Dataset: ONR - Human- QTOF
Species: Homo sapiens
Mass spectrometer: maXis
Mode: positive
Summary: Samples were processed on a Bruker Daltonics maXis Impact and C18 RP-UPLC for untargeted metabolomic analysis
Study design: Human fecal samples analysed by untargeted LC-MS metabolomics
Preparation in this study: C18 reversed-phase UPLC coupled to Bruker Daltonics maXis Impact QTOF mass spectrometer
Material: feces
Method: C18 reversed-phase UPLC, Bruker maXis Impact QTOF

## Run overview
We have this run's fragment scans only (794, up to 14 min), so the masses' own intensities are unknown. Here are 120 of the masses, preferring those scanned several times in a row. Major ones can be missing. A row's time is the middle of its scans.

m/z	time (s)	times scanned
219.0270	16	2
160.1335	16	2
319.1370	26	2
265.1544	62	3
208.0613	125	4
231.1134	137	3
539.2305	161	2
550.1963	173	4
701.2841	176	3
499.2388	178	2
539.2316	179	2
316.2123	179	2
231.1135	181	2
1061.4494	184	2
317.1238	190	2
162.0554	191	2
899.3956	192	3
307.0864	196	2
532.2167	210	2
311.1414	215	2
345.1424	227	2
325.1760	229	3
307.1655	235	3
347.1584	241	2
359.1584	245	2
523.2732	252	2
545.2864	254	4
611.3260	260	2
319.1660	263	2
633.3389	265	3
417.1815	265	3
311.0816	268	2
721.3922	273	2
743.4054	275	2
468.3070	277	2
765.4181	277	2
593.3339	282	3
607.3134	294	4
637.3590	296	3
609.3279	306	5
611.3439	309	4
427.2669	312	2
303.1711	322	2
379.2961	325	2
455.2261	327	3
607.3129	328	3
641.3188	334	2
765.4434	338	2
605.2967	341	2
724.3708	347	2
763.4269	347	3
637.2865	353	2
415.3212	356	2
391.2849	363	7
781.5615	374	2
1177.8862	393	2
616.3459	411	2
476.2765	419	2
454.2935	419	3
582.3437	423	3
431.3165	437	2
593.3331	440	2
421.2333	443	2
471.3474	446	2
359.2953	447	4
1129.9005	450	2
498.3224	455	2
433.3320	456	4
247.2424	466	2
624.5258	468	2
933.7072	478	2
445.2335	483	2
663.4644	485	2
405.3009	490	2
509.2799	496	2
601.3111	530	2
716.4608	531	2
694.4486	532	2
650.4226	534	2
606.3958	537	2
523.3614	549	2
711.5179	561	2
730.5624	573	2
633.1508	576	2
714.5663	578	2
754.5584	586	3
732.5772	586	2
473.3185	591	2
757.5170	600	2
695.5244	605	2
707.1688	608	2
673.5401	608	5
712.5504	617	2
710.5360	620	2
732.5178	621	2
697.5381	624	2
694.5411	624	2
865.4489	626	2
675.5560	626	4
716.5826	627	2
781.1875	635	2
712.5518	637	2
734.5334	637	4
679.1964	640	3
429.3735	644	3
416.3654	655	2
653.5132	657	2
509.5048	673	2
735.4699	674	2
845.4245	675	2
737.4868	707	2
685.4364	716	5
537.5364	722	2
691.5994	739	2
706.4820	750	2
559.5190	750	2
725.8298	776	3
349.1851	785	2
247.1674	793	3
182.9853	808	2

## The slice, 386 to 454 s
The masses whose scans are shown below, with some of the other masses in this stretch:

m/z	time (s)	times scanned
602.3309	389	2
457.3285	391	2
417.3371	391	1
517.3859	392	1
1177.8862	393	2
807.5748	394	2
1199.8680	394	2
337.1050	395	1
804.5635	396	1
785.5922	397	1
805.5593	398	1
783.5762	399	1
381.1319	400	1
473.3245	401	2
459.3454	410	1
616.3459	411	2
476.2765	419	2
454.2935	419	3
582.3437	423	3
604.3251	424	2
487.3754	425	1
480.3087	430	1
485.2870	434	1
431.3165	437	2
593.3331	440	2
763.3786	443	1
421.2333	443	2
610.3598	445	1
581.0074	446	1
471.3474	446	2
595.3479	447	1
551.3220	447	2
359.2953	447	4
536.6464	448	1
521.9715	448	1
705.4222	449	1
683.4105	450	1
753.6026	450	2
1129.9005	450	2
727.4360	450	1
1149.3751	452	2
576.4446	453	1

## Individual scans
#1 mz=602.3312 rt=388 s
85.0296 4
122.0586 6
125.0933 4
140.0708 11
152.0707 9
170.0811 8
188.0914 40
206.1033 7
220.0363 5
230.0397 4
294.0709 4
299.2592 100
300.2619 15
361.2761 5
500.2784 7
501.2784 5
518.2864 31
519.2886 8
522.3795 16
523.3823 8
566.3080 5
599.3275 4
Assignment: Fragments with one fitting formula: 152.0707 C8H10NO2+, 140.0708 C7H10NO2+. No confident formula. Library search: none.

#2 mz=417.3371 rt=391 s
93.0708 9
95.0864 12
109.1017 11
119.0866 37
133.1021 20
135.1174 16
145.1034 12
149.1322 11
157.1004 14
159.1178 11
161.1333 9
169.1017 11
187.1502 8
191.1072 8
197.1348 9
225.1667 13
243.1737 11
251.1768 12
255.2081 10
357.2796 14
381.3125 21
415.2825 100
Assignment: Composition C27H45O3+; not identified further.

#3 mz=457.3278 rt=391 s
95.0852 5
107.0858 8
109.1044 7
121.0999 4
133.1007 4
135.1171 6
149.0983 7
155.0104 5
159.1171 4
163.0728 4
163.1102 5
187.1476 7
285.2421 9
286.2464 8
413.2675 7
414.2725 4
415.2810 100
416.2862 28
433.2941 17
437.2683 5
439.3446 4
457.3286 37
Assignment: Mass differences fit C3H6 to 415.2810. Fragments with one fitting formula: 135.1171 C10H15+, 107.0858 C8H11+. Ranked ion formulas (unconfirmed): C24H45N2O6+ 0.08. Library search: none.

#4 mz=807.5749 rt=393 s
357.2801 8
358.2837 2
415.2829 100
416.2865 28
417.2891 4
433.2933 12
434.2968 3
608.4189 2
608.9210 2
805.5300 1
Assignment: Composition C48H80NaO8+; not identified further. (p = 1.00).
Peak formulas, by exact mass:
  m/z 433.2933 C24H42NaO5+
  m/z 415.2829 C24H40NaO4+
  m/z 357.2801 C24H37O2+

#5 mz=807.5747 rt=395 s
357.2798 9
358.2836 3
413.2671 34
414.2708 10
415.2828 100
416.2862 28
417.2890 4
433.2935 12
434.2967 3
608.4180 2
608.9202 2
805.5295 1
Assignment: Composition C48H80NaO8+; not identified further. (p = 1.00). Likely class: Steroids and steroid derivatives.
Peak formulas, by exact mass:
  m/z 433.2935 C24H42NaO5+
  m/z 415.2828 C24H40NaO4+
  m/z 413.2671 C24H38NaO4+
  m/z 357.2798 C24H37O2+

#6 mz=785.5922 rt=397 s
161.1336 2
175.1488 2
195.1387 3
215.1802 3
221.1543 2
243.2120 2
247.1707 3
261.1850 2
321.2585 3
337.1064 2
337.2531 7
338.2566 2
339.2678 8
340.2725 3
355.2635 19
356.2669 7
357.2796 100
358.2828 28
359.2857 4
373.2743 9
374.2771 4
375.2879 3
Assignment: Composition C48H81O8+; not identified further. (p = 1.00). Likely class: Steroids and steroid derivatives.
Peak formulas, by exact mass:
  m/z 373.2743 C24H37O3+
  m/z 357.2796 C24H37O2+
  m/z 355.2635 C24H35O2+
  m/z 337.2531 C24H33O+

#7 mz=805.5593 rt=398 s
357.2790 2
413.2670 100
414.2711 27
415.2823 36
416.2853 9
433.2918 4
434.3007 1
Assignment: Tentatively CC(CCC(=O)O)C1CCC2C3C(O)CC4CC(OC(=O)CCC(C)C5CCC6C7C(O)CC8CC(O)CCC8(C)C7CC(O)C56C)CCC4(C)C3CCC12C or a related isomer (C48H78O8, [M+Na]+). Another ion of the same compound would help confirm this. (p = 0.51).
Peak formulas, by exact mass:
  m/z 433.2918 C33H37+
  m/z 415.2823 C24H40NaO4+
  m/z 413.2670 C24H38NaO4+

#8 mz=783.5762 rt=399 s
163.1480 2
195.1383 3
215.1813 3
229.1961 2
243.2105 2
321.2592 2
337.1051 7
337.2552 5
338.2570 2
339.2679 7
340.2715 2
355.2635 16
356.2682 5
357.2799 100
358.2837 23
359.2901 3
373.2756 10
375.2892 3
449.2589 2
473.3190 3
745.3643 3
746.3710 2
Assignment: Elutes with scan 7, and the two masses fit one molecule, C48H78O8, as [M+Na]+ there and [M+H]+ here. Tentatively CC(CCC(=O)O)C1CCC2C3C(O)CC4CC(OC(=O)CCC(C)C5CCC6C7C(O)CC8CC(O)CCC8(C)C7CC(O)C56C)CCC4(C)C3CCC12C or a related isomer (C48H78O8, [M+H]+). (p = 0.51).
Peak formulas, by exact mass:
  m/z 373.2756 C24H37O3+
  m/z 357.2799 C24H37O2+
  m/z 355.2635 C24H35O2+
Structure candidates for C48H78O8 [M+H]+, most likely first:
  0.38 CC(CCC(=O)O)C1CCC2C3C(O)CC4CC(OC(=O)CCC(C)C5CCC6C7C(O)CC8CC(O)CCC8(C)C7CC(O)C56C)CCC4(C)C3CCC12C
  0.10 CC(CCC(=O)OC1CCC2(C)C(C1)CC(O)C1C2CC(O)C2(C)C(C(C)CCC(=O)O)CCC12)C1CCC2C3CCC4CC(O)CCC4(C)C3CC(O)C12C
  0.07 CC(CCC(=O)OC1CCC2(C)C(C1)CC(O)C1C2CC(O)C2(C)C(C(C)CCC(=O)O)CCC12)C1CCC2C3C(O)CC4CC(O)CCC4(C)C3CCC12C
  0.45 none of these

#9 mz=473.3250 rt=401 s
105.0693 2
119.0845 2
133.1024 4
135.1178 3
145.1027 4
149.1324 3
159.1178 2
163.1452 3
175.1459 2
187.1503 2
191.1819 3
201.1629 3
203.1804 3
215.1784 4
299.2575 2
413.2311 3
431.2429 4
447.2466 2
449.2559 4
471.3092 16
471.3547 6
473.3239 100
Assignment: Best ion formula, uncertain: C27H46NaO5+. This scan alone may not settle the call.

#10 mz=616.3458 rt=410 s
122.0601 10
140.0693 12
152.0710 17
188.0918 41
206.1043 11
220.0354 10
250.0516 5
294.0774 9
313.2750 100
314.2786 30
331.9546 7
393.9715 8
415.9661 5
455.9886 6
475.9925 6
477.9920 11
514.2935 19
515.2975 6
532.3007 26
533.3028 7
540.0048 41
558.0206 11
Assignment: C27H55NO12P+; most likely C27H54NO12P as [M+H]+. No structure assigned. (p = 0.90). Likely class: Glycerophospholipids.
Peak formulas, by exact mass:
  m/z 514.2935 C26H45NO7P+
  m/z 313.2750 C19H37O3+
  m/z 250.0516 C15H8NO3+
  m/z 188.0918 C8H14NO4+
  m/z 152.0710 C8H10NO2+
  m/z 122.0601 C7H8NO+
Structure candidates for C27H54NO12P [M+H]+, most likely first:
  0.41 CCCCCCCCCCCCCCCC(=O)OCC(O)COP(=O)(O)OCCNCC1(O)OCC(O)C(O)C1O
  0.13 CCCCCCCCCCCCCCCC(=O)OC(CO)COP(=O)(O)OCCNCC1(O)OCC(O)C(O)C1O
  0.46 none of these

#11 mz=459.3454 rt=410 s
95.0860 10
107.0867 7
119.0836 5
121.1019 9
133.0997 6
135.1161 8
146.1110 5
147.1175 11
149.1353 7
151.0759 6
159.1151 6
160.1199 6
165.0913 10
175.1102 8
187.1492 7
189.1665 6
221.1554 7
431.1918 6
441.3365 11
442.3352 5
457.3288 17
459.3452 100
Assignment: Best ion formula, uncertain: C27H48NaO4+. (p = 0.66).
Peak formulas, by exact mass:
  m/z 459.3452 precursor
  m/z 441.3365 C27H46NaO3+ (H2O lost)
  m/z 187.1492 C14H19+
  m/z 175.1102 C10H16NaO+
  m/z 165.0913 C10H13O2+
  m/z 151.0759 C9H11O2+
  m/z 147.1175 C11H15+
  m/z 121.1019 C9H13+
  m/z 107.0867 C8H11+
  m/z 95.0860 C7H11+

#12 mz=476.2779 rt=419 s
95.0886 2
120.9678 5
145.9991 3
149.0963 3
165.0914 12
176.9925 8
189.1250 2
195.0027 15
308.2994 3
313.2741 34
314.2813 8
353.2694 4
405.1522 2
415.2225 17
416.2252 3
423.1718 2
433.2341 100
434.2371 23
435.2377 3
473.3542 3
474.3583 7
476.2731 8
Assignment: A weak lead: LPE 16:0, C21H44NO7P, [M+Na]+. (p = 0.59).
Peak formulas, by exact mass:
  m/z 476.2731 precursor
  m/z 433.2341 C19H39NaO7P+ (C2H5N lost)
  m/z 415.2225 C19H37NaO6P+ (C2H7NO lost)
  m/z 313.2741 C19H37O3+
  m/z 195.0027 C3H9NaO6P+
  m/z 176.9925 C3H7NaO5P+
  m/z 165.0914 C10H13O2+

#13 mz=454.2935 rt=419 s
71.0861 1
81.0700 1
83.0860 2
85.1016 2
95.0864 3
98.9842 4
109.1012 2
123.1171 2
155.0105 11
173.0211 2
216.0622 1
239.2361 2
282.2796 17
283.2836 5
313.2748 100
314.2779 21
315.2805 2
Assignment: Elutes with scan 12, and the two masses fit one molecule, C21H44NO7P, as [M+Na]+ there and [M+H]+ here. Lipid: LPE 16:0 (C21H44NO7P, [M+H]+).
Peak formulas, by exact mass:
  m/z 313.2748 C19H37O3+
  m/z 282.2796 C18H36NO+
  m/z 155.0105 C3H8O5P+
  m/z 98.9842 H4O4P+

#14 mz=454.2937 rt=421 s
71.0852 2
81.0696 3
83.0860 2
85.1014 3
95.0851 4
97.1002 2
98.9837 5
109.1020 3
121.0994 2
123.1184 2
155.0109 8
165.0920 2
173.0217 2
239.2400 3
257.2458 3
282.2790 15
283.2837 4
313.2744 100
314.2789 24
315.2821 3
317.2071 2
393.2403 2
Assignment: Elutes with scan 12, and the two masses fit one molecule, C21H44NO7P, as [M+Na]+ there and [M+H]+ here. Lipid: LPE 16:0 (C21H44NO7P, [M+H]+).
Peak formulas, by exact mass:
  m/z 313.2744 C19H37O3+
  m/z 282.2790 C18H36NO+
  m/z 155.0109 C3H8O5P+
  m/z 98.9837 H4O4P+
  m/z 95.0851 C7H11+

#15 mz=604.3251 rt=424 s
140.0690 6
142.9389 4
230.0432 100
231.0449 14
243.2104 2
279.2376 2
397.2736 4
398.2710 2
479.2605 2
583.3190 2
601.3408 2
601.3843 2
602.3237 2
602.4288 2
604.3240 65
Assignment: Ranked ion formulas (unconfirmed): C34H47NNaO7+ 0.28. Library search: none.

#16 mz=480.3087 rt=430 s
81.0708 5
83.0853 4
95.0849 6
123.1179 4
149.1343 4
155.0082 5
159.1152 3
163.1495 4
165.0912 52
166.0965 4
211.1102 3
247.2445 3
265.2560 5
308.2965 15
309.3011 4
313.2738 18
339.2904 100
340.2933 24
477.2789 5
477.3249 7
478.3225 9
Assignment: Fragments are those of a lysophosphatidylethanolamine. Mass fits LPE 18:1, C23H46NO7P, as [M+H]+.
Peak formulas, by exact mass:
  m/z 339.2904 C21H39O3+
  m/z 313.2738 C19H37O3+
  m/z 308.2965 C20H38NO+
  m/z 165.0912 C10H13O2+
  m/z 163.1495 C12H19+
  m/z 95.0849 C7H11+
  m/z 81.0708 C6H9+

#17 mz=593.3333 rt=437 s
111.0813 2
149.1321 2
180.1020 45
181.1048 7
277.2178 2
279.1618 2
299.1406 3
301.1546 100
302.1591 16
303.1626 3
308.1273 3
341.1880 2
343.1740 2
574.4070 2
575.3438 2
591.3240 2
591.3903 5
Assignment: C33H45N4O6+; most likely C33H44N4O6 as [M+H]+. No structure assigned. (p = 0.98). Likely class: Tetrapyrroles and derivatives.
Peak formulas, by exact mass:
  m/z 301.1546 C17H21N2O3+
  m/z 180.1020 C10H14NO2+
Structure candidates for C33H44N4O6 [M+H]+, most likely first:
  0.45 Urobilinogen, CCC1=C(C)C(Cc2[nH]c(Cc3[nH]c(CC4NC(=O)C(C)=C4CC)c(C)c3CCC(=O)O)c(CCC(=O)O)c2C)NC1=O
  0.55 none of these

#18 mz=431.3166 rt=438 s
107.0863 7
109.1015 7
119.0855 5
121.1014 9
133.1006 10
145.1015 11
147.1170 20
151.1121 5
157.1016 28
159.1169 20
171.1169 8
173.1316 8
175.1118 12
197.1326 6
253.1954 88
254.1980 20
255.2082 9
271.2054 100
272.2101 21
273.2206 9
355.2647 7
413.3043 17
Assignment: C27H43O4+; most likely C27H42O4 as [M+H]+. No structure assigned. (p = 0.98). Likely class: Steroids and steroid derivatives.
Peak formulas, by exact mass:
  m/z 355.2647 C24H35O2+ (C3H8O2 lost)
  m/z 253.1954 C19H25+
  m/z 197.1326 C15H17+
  m/z 175.1118 C12H15O+
  m/z 171.1169 C13H15+
  m/z 159.1169 C12H15+
  m/z 157.1016 C12H13+
  m/z 151.1121 C10H15O+
  m/z 147.1170 C11H15+
  m/z 145.1015 C11H13+
  m/z 121.1014 C9H13+
  m/z 119.0855 C9H11+
  m/z 109.1015 C8H13+
  m/z 107.0863 C8H11+

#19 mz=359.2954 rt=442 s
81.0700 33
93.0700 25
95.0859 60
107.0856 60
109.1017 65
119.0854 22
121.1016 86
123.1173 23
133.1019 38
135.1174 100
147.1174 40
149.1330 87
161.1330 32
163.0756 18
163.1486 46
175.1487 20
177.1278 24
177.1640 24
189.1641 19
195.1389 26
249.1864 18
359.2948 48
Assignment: Lithocholic acid, C24H40O3, [M+H-H2O]+, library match (level 2). SMILES CC(CCC(=O)O)C1CCC2C3CCC4CC(O)CCC4(C)C3CCC12C. Belongs to Steroids and steroid derivatives.
Peak formulas, by exact mass:
  m/z 359.2948 precursor
  m/z 249.1864 C16H25O2+
  m/z 195.1389 C12H19O2+
  m/z 189.1641 C14H21+
  m/z 177.1640 C13H21+
  m/z 177.1278 C12H17O+
  m/z 175.1487 C13H19+
  m/z 163.1486 C12H19+
  m/z 161.1330 C12H17+
  m/z 149.1330 C11H17+
  m/z 147.1174 C11H15+
  m/z 135.1174 C10H15+
  m/z 133.1019 C10H13+
  m/z 123.1173 C9H15+
  m/z 121.1016 C9H13+
  m/z 119.0854 C9H11+
  m/z 109.1017 C8H13+
  m/z 107.0856 C8H11+
  m/z 95.0859 C7H11+
  m/z 93.0700 C7H9+
  m/z 81.0700 C6H9+

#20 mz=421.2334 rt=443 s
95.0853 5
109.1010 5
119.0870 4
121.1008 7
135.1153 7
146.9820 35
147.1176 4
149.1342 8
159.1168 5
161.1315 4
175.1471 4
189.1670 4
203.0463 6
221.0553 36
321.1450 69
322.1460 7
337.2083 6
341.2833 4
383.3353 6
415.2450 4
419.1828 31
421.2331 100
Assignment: [M+Na]+ of C18H39O7P; best candidate, uncertain: Tri(butoxyethyl)phosphate, CCCCOCCOP(=O)(OCCOCCCC)OCCOCCCC. (p = 0.58).
Peak formulas, by exact mass:
  m/z 421.2331 precursor
  m/z 321.1450 C12H27NaO6P+
  m/z 221.0553 C6H15NaO5P+
  m/z 159.1168 C12H15+
  m/z 147.1176 C11H15+
  m/z 146.9820 C2H5NaO4P+
  m/z 121.1008 C9H13+
  m/z 109.1010 C8H13+
  m/z 95.0853 C7H11+
Structure candidates for C18H39O7P [M+Na]+, most likely first:
  0.63 Tri(butoxyethyl)phosphate, CCCCOCCOP(=O)(OCCOCCCC)OCCOCCCC
  0.37 none of these

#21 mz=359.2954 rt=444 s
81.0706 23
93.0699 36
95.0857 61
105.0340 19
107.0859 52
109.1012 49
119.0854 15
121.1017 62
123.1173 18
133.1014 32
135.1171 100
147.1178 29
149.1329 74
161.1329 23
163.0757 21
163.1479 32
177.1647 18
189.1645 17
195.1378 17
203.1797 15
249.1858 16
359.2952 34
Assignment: Lithocholic acid, C24H40O3, [M+H-H2O]+, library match (level 2). SMILES CC(CCC(=O)O)C1CCC2C3CCC4CC(O)CCC4(C)C3CCC12C No standard was run, so an isomer is possible. Belongs to Lipids and lipid-like molecules / Steroids and steroid derivatives.
Peak formulas, by exact mass:
  m/z 359.2952 precursor
  m/z 249.1858 C16H25O2+
  m/z 203.1797 C15H23+
  m/z 195.1378 C12H19O2+
  m/z 189.1645 C14H21+
  m/z 177.1647 C13H21+
  m/z 163.1479 C12H19+
  m/z 161.1329 C12H17+
  m/z 149.1329 C11H17+
  m/z 147.1178 C11H15+
  m/z 135.1171 C10H15+
  m/z 133.1014 C10H13+
  m/z 123.1173 C9H15+
  m/z 121.1017 C9H13+
  m/z 119.0854 C9H11+
  m/z 109.1012 C8H13+
  m/z 107.0859 C8H11+
  m/z 95.0857 C7H11+

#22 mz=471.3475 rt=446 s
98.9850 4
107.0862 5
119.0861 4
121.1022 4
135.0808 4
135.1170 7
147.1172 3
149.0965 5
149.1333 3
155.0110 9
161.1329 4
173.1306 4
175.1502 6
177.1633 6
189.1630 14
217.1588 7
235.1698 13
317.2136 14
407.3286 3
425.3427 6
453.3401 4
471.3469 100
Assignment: [M+H]+ of C30H46O4, probably enoxolone, CC1(C(=O)O)CCC2(C)CCC3(C)C(=CC(=O)C4C5(C)CCC(O)C(C)(C)C5CCC43C)C2C1.

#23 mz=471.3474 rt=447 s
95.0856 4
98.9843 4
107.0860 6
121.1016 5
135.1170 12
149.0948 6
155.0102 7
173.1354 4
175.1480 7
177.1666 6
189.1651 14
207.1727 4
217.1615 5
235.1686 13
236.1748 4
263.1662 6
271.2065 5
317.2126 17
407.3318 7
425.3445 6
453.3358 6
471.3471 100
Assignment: [M+H]+ of C30H46O4, probably enoxolone, CC1(C(=O)O)CCC2(C)CCC3(C)C(=CC(=O)C4C5(C)CCC(O)C(C)(C)C5CCC43C)C2C1.

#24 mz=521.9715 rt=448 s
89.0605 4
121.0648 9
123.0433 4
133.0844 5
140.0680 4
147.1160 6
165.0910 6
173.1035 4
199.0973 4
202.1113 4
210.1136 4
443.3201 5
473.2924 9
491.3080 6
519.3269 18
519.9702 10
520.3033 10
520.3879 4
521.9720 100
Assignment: Fragments with one fitting formula: 173.1035 C6H13N4O2+, 89.0605 C4H9O2+. Often a marker: 89.0605 (polyethylene glycol unit); isomers are possible. No confident formula. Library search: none.

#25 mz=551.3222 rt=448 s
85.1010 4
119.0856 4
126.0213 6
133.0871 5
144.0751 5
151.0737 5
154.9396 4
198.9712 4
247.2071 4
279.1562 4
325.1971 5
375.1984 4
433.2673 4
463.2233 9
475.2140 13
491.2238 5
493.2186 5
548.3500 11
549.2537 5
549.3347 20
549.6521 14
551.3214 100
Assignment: Fragments with one fitting formula: 119.0856 C9H11+, 85.1010 C6H13+. No confident formula. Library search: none.

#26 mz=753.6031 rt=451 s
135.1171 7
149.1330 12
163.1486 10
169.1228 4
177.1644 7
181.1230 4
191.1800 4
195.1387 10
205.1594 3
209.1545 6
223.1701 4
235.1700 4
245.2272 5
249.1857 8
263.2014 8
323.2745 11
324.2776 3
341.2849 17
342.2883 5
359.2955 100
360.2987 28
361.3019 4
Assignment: Appears at about the same time as scan 19, and the two masses fit one molecule, C24H40O3, as [M+H-H2O]+ there and [2M+H]+ here. So this ion is probably C48H81O6+.
Peak formulas, by exact mass:
  m/z 359.2955 C24H39O2+
  m/z 341.2849 C24H37O+
  m/z 323.2745 C24H35+
  m/z 263.2014 C17H27O2+
  m/z 249.1857 C16H25O2+
  m/z 245.2272 C18H29+
  m/z 223.1701 C14H23O2+
  m/z 209.1545 C13H21O2+
  m/z 195.1387 C12H19O2+
  m/z 181.1230 C11H17O2+
  m/z 177.1644 C13H21+
  m/z 163.1486 C12H19+
  m/z 149.1330 C11H17+
  m/z 135.1171 C10H15+

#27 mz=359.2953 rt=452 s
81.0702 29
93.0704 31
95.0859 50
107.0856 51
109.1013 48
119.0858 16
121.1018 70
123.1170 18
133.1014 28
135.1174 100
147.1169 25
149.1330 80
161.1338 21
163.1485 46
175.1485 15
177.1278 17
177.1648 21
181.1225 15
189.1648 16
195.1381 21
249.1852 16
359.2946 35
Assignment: Composition C24H39O2+; not identified further. (p = 1.00). Likely class: Steroids and steroid derivatives.
Peak formulas, by exact mass:
  m/z 359.2946 precursor
  m/z 249.1852 C16H25O2+
  m/z 195.1381 C12H19O2+
  m/z 189.1648 C14H21+
  m/z 181.1225 C11H17O2+
  m/z 177.1648 C13H21+
  m/z 177.1278 C12H17O+
  m/z 175.1485 C13H19+
  m/z 163.1485 C12H19+
  m/z 161.1338 C12H17+
  m/z 149.1330 C11H17+
  m/z 147.1169 C11H15+
  m/z 135.1174 C10H15+
  m/z 133.1014 C10H13+
  m/z 123.1170 C9H15+
  m/z 121.1018 C9H13+
  m/z 119.0858 C9H11+
  m/z 109.1013 C8H13+
  m/z 107.0856 C8H11+
  m/z 95.0859 C7H11+
  m/z 93.0704 C7H9+
  m/z 81.0702 C6H9+

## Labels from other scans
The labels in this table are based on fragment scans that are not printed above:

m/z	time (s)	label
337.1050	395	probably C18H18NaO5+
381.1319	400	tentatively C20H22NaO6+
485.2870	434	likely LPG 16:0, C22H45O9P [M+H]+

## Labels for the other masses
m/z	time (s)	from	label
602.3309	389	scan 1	unlabelled
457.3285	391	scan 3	unlabelled
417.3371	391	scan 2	probably C27H45O3+
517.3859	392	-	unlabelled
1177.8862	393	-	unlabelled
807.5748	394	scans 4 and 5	C48H80NaO8+
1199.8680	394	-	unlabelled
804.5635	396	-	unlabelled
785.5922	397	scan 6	C48H81O8+
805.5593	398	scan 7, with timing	probably [M+Na]+ of the molecule that gives 783.5762 (C48H78O8)
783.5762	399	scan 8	tentatively CC(CCC(=O)O)C1CCC2C3C(O)CC4CC(OC(=O)CCC(C)C5CCC6C7C(O)CC8CC(O)CCC8(C)C7CC(O)C56C)CCC4(C)C3CCC12C or an isomer, C48H78O8 [M+H]+
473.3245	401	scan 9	tentatively C27H46NaO5+
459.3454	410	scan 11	tentatively C27H48NaO4+
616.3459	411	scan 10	probably C27H54NO12P [M+H]+
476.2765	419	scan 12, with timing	probably [M+Na]+ of the molecule that gives 454.2935 (LPE 16:0)
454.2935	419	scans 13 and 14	LPE 16:0, C21H44NO7P [M+H]+
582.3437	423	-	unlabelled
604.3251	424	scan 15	unlabelled
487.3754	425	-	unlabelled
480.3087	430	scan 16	LPE 18:1, C23H46NO7P [M+H]+
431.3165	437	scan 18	probably C27H42O4 [M+H]+
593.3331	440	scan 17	probably C33H44N4O6 [M+H]+
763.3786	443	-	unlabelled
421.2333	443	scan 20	tentatively Tri(butoxyethyl)phosphate, C18H39O7P [M+Na]+, usually a lab contaminant
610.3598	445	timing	probably [M+NH4]+ of the molecule that gives 593.3331 (C33H44N4O6)
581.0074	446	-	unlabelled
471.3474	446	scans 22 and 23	likely enoxolone, C30H46O4 [M+H]+
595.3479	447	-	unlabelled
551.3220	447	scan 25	unlabelled
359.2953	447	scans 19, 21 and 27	putatively Lithocholic acid, C24H40O3 [M+H-H2O]+
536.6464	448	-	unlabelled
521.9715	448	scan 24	unlabelled
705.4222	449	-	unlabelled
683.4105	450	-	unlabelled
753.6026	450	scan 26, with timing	probably [2M+H]+ of the molecule that gives 359.2953 (putatively Lithocholic acid)
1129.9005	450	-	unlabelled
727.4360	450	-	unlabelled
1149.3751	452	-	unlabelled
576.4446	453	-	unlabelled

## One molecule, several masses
- At 399 s, 2 masses probably come from one molecule, tentatively CC(CCC(=O)O)C1CCC2C3C(O)CC4CC(OC(=O)CCC(C)C5CCC6C7C(O)CC8CC(O)CCC8(C)C7CC(O)C56C)CCC4(C)C3CCC12C or an isomer (C48H78O8): 783.5762 [M+H]+ and 805.5593 [M+Na]+.
- At 419 s, 2 masses probably come from one molecule, LPE 16:0 (C21H44NO7P): 454.2935 [M+H]+ and 476.2765 [M+Na]+.
- At 440 s, 2 masses probably come from one molecule, C33H44N4O6: 593.3331 [M+H]+ and 610.3598 [M+NH4]+.
- At 447 s, 2 masses probably come from one molecule, putatively Lithocholic acid (C24H40O3): 359.2953 [M+H-H2O]+ and 753.6026 [2M+H]+.